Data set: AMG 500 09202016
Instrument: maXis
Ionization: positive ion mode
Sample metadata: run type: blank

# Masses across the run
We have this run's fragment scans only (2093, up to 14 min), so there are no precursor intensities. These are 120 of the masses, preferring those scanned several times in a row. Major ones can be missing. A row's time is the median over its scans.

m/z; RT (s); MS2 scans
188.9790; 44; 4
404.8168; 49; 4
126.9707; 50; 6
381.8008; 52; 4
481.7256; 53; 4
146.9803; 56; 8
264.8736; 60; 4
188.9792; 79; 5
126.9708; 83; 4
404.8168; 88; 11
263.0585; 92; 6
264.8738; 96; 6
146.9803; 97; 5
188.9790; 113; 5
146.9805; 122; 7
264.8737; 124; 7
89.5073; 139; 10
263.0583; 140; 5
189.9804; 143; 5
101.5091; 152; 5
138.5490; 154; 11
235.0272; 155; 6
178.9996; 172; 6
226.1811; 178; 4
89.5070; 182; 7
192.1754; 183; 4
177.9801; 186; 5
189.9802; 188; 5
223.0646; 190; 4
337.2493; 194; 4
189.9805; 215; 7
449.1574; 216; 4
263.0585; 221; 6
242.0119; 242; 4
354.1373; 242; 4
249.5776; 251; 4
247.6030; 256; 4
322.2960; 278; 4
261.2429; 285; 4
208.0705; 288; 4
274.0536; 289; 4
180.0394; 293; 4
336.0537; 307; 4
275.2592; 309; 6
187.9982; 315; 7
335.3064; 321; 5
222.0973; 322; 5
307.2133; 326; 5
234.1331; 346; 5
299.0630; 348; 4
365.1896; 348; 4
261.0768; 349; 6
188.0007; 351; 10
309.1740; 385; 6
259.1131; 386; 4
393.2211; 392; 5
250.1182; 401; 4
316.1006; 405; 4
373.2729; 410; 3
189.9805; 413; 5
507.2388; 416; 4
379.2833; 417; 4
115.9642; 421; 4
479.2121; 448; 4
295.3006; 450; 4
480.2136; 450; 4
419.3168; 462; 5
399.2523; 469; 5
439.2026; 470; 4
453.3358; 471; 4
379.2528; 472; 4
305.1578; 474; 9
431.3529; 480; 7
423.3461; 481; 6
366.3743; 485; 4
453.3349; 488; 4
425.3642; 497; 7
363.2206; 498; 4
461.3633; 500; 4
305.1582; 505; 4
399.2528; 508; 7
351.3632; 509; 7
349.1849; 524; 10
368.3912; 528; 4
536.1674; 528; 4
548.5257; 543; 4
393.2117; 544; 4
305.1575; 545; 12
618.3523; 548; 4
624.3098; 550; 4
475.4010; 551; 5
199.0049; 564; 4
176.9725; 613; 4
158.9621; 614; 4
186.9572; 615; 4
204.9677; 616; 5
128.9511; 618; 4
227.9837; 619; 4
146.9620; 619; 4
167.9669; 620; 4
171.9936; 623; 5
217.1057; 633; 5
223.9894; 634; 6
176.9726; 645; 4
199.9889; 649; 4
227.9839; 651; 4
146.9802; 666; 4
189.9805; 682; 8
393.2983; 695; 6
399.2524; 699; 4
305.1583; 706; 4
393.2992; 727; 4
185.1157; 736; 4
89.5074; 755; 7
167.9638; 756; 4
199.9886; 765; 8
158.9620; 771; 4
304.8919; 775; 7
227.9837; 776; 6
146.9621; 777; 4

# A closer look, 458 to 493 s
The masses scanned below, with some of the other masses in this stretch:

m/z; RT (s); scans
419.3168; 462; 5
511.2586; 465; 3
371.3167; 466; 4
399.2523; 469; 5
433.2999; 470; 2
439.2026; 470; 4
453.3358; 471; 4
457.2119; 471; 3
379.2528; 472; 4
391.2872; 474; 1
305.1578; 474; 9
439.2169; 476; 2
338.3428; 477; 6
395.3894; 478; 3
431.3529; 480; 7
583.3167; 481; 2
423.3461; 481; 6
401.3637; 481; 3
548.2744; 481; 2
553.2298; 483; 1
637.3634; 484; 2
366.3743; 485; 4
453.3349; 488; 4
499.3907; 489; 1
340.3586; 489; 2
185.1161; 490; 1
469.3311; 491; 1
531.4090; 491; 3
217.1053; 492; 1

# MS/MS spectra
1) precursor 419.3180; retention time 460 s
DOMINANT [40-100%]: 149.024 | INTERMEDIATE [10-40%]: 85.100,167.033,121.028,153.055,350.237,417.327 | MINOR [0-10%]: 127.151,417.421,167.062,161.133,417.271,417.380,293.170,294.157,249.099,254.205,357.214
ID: Tentative composition C26H43O4+.

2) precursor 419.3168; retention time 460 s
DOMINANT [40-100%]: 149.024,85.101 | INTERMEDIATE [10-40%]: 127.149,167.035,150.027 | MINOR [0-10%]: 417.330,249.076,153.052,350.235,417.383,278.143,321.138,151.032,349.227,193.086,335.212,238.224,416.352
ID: Ion formula C26H43O4+; adduct and structure open. This scan alone may not settle the call.

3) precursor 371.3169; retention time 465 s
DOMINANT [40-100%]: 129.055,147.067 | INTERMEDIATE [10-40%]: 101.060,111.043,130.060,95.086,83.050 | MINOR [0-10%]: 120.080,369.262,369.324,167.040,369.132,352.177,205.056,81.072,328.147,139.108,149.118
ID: Ion formula C22H43O4+; adduct and structure open. This scan alone may not settle the call. Confidence 0.95.
Peak formulas, by exact mass:
95.086 = C7H11+
101.060 = C5H9O2+
129.055 = C6H9O3+
149.118 = C7H17O3+

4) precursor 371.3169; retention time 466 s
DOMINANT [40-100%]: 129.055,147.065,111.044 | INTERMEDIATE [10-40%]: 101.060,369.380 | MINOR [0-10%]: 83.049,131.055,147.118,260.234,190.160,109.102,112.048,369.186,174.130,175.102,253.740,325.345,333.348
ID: Tentatively Di(2-ethylhexyl) adipate, CCCCC(CC)COC(=O)CCCCC(=O)OCC(CC)CCCC (C22H42O4, [M+H]+). Confidence 0.68.
Peak formulas, by exact mass:
83.049 = C5H7O+
101.060 = C5H9O2+
111.044 = C6H7O2+
129.055 = C6H9O3+
147.065 = C6H11O4+
Structure candidates for C22H42O4 [M+H]+, most likely first:
Di(2-ethylhexyl) adipate, CCCCC(CC)COC(=O)CCCCC(=O)OCC(CC)CCCC 0.68
bis(2,2,4-trimethylpentyl) hexanedioate, CC(C)CC(C)(C)COC(=O)CCCCC(=O)OCC(C)(C)CC(C)C 0.05
Dioctyl adipate, CCCCCCCCOC(=O)CCCCC(=O)OCCCCCCCC 0.04
something else 0.23

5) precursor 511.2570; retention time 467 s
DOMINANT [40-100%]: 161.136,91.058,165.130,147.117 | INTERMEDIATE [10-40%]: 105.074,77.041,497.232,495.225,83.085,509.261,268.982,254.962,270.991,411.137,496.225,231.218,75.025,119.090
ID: No confident match or formula.

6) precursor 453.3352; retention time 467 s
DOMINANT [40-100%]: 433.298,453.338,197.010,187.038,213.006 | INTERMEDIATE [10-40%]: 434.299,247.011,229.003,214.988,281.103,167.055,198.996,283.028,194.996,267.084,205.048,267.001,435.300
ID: Reads as siloxane background ion. This scan alone may not settle the call. Confidence 0.93.

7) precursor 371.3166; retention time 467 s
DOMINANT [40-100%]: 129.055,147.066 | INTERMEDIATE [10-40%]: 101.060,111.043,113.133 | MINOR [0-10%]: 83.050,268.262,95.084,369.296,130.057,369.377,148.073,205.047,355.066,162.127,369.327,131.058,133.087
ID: Tentatively Di(2-ethylhexyl) adipate, CCCCC(CC)COC(=O)CCCCC(=O)OCC(CC)CCCC (C22H42O4, [M+H]+). Confidence 0.70.
Peak formulas, by exact mass:
83.050 = C5H7O+
101.060 = C5H9O2+
111.043 = C6H7O2+
113.133 = C8H17+
129.055 = C6H9O3+
147.066 = C6H11O4+
Structure candidates for C22H42O4 [M+H]+, most likely first:
Di(2-ethylhexyl) adipate, CCCCC(CC)COC(=O)CCCCC(=O)OCC(CC)CCCC 0.70
bis(2,2,4-trimethylpentyl) hexanedioate, CC(C)CC(C)(C)COC(=O)CCCCC(=O)OCC(C)(C)CC(C)C 0.05
Dioctyl adipate, CCCCCCCCOC(=O)CCCCC(=O)OCCCCCCCC 0.04
something else 0.21

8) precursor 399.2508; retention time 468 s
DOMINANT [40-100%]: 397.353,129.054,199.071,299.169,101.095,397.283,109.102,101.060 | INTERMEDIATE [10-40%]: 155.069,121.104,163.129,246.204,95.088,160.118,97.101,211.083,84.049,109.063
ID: Tentative composition C18H40O7P+.

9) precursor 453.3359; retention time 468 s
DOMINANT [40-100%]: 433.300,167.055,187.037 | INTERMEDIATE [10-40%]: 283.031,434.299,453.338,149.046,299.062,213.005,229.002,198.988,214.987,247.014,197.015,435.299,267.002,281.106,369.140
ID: Reads as siloxane background ion. Confidence 0.95.

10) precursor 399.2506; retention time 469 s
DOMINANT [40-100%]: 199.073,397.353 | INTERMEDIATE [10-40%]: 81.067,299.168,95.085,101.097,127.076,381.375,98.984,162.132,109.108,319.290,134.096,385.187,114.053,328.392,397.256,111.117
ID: Tentatively Tri(butoxyethyl)phosphate, CCCCOCCOP(=O)(OCCOCCCC)OCCOCCCC (C18H39O7P, [M+H]+).

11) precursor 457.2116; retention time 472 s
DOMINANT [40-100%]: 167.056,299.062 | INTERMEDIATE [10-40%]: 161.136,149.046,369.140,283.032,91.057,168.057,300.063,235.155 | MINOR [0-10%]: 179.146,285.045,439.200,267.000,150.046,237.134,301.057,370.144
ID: Reads as siloxane background ion. Confidence 0.95.

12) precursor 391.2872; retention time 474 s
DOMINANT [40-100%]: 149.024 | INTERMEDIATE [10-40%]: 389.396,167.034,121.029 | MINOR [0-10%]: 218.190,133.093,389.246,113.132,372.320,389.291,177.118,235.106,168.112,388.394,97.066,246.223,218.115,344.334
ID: Tentative composition C21H43O4S+.

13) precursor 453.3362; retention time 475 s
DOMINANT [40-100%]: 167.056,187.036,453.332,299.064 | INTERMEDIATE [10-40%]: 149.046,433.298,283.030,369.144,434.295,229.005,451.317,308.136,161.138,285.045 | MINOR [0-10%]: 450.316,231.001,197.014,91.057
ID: Reads as siloxane background ion. Confidence 0.95.

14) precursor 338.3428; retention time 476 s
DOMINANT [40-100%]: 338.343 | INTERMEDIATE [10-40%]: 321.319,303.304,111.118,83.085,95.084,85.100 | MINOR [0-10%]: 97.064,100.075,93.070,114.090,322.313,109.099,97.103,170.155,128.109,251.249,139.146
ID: Ion formula C22H44NO+; adduct and structure open. This scan alone may not settle the call.

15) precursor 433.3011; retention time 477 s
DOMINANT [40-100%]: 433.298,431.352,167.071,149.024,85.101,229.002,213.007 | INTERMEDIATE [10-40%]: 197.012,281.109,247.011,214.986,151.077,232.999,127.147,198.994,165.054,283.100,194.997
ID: Not annotated.

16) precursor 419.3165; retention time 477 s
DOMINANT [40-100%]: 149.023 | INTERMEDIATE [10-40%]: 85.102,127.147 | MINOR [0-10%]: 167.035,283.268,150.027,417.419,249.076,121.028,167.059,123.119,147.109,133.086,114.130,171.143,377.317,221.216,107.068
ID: Likely formula C26H42O4 ([M+H]+, ion C26H43O4+). Confidence 0.91.
Peak formulas, by exact mass:
85.102 = C6H13+
121.028 = C7H5O2+
127.147 = C9H19+
149.023 = C8H5O3+
167.035 = C8H7O4+
Structure candidates for C26H42O4 [M+H]+, most likely first:
Diisononyl phthalate, CC(C)CCCCCCOC(=O)c1ccccc1C(=O)OCCCCCCC(C)C 0.10
Octyl decyl phthalate, CCCCCCCCCCOC(=O)c1ccccc1C(=O)OCCCCCCCC 0.04
bis(2-ethylheptyl) benzene-1,2-dicarboxylate, CCCCCC(CC)COC(=O)c1ccccc1C(=O)OCC(CC)CCCCC 0.04
something else 0.82

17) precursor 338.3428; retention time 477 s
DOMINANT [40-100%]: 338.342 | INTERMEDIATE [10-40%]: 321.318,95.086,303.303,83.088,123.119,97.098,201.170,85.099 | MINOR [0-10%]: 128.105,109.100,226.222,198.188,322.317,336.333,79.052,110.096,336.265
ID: Ion formula C22H44NO+; adduct and structure open.

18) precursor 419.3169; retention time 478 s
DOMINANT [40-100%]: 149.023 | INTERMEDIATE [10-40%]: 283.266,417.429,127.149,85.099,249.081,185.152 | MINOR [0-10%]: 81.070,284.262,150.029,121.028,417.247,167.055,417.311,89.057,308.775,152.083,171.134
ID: Ion formula C26H43O4+; adduct and structure open. Confidence 0.92.
Peak formulas, by exact mass:
81.070 = C6H9+
121.028 = C7H5O2+
149.023 = C8H5O3+
185.152 = C11H21O2+
Structure candidates for C26H42O4 [M+H]+, most likely first:
Diisononyl phthalate, CC(C)CCCCCCOC(=O)c1ccccc1C(=O)OCCCCCCC(C)C 0.22
Octyl decyl phthalate, CCCCCCCCCCOC(=O)c1ccccc1C(=O)OCCCCCCCC 0.04
something else 0.74

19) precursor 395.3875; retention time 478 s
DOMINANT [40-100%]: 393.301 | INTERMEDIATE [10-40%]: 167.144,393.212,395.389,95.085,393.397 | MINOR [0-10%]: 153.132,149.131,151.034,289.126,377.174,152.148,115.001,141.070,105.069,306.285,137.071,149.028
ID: No annotation.

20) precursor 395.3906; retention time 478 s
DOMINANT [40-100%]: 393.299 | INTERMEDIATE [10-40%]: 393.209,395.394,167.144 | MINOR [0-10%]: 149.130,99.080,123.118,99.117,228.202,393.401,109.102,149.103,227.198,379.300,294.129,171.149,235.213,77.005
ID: No confident match or formula.

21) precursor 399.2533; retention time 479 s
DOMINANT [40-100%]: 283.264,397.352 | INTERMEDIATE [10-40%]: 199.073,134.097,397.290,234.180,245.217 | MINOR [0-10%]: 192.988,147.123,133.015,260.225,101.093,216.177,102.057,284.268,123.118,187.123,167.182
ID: Tentative composition C25H35O4+. This scan alone may not settle the call. Much of the strong signal is not assigned to this ion.

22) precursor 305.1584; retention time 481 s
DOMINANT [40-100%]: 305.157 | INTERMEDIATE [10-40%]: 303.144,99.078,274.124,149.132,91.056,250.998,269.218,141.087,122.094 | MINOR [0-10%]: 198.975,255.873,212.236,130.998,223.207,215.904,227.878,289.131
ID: Not annotated.

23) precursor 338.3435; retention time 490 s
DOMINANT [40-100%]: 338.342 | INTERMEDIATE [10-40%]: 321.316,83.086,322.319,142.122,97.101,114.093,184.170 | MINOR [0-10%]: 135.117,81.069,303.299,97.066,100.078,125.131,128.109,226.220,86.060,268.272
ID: A weak lead: FA 22:1 amide, C22H43NO, [M+H]+.

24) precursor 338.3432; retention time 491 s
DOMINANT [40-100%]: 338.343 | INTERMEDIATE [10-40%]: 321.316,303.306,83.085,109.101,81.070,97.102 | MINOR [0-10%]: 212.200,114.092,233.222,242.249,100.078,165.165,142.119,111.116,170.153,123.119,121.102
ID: A weak lead: FA 22:1 amide, C22H43NO, [M+H]+. Confidence 0.59.
Peak formulas, by exact mass:
81.070 = C6H9+
83.085 = C6H11+
97.102 = C7H13+
109.101 = C8H13+
111.116 = C8H15+
114.092 = C6H12NO+
170.153 = C10H20NO+
212.200 = C13H26NO+
242.249 = C15H32NO+ loss of C7H12
303.306 = C22H39+ loss of H2O + NH3
321.316 = C22H41O+ loss of NH3
338.343 = precursor

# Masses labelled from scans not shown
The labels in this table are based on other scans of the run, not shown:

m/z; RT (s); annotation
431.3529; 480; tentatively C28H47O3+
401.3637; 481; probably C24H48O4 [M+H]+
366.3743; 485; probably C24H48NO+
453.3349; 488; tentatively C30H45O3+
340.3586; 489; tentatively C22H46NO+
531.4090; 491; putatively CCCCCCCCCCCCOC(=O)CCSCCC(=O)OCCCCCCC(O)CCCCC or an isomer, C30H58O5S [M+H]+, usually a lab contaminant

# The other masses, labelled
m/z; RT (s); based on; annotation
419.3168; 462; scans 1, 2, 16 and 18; probably C26H42O4 [M+H]+
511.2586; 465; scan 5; unassigned
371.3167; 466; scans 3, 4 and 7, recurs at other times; tentatively Di(2-ethylhexyl) adipate, C22H42O4 [M+H]+, usually a lab contaminant (perhaps background, or a peak's tail)
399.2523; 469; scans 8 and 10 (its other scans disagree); tentatively Tri(butoxyethyl)phosphate, C18H39O7P [M+H]+, usually a lab contaminant
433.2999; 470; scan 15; unassigned
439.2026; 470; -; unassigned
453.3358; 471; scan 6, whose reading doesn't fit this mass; unassigned
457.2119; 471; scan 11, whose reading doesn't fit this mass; unassigned
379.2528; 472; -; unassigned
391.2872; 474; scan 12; tentatively C21H43O4S+
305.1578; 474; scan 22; unassigned
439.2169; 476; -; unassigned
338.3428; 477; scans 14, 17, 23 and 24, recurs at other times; tentatively FA 22:1 amide, C22H43NO [M+H]+, usually a lab contaminant (perhaps background, or a peak's tail)
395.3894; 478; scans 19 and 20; unassigned
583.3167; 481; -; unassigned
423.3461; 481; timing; probably [M+Na]+ of the molecule that gives 401.3637 (C24H48O4)
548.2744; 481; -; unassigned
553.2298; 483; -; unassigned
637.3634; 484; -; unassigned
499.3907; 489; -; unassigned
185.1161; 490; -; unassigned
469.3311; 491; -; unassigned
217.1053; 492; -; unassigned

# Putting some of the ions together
- At 481 s, 2 masses probably come from one molecule, C24H48O4: 401.3637 [M+H]+ and 423.3461 [M+Na]+.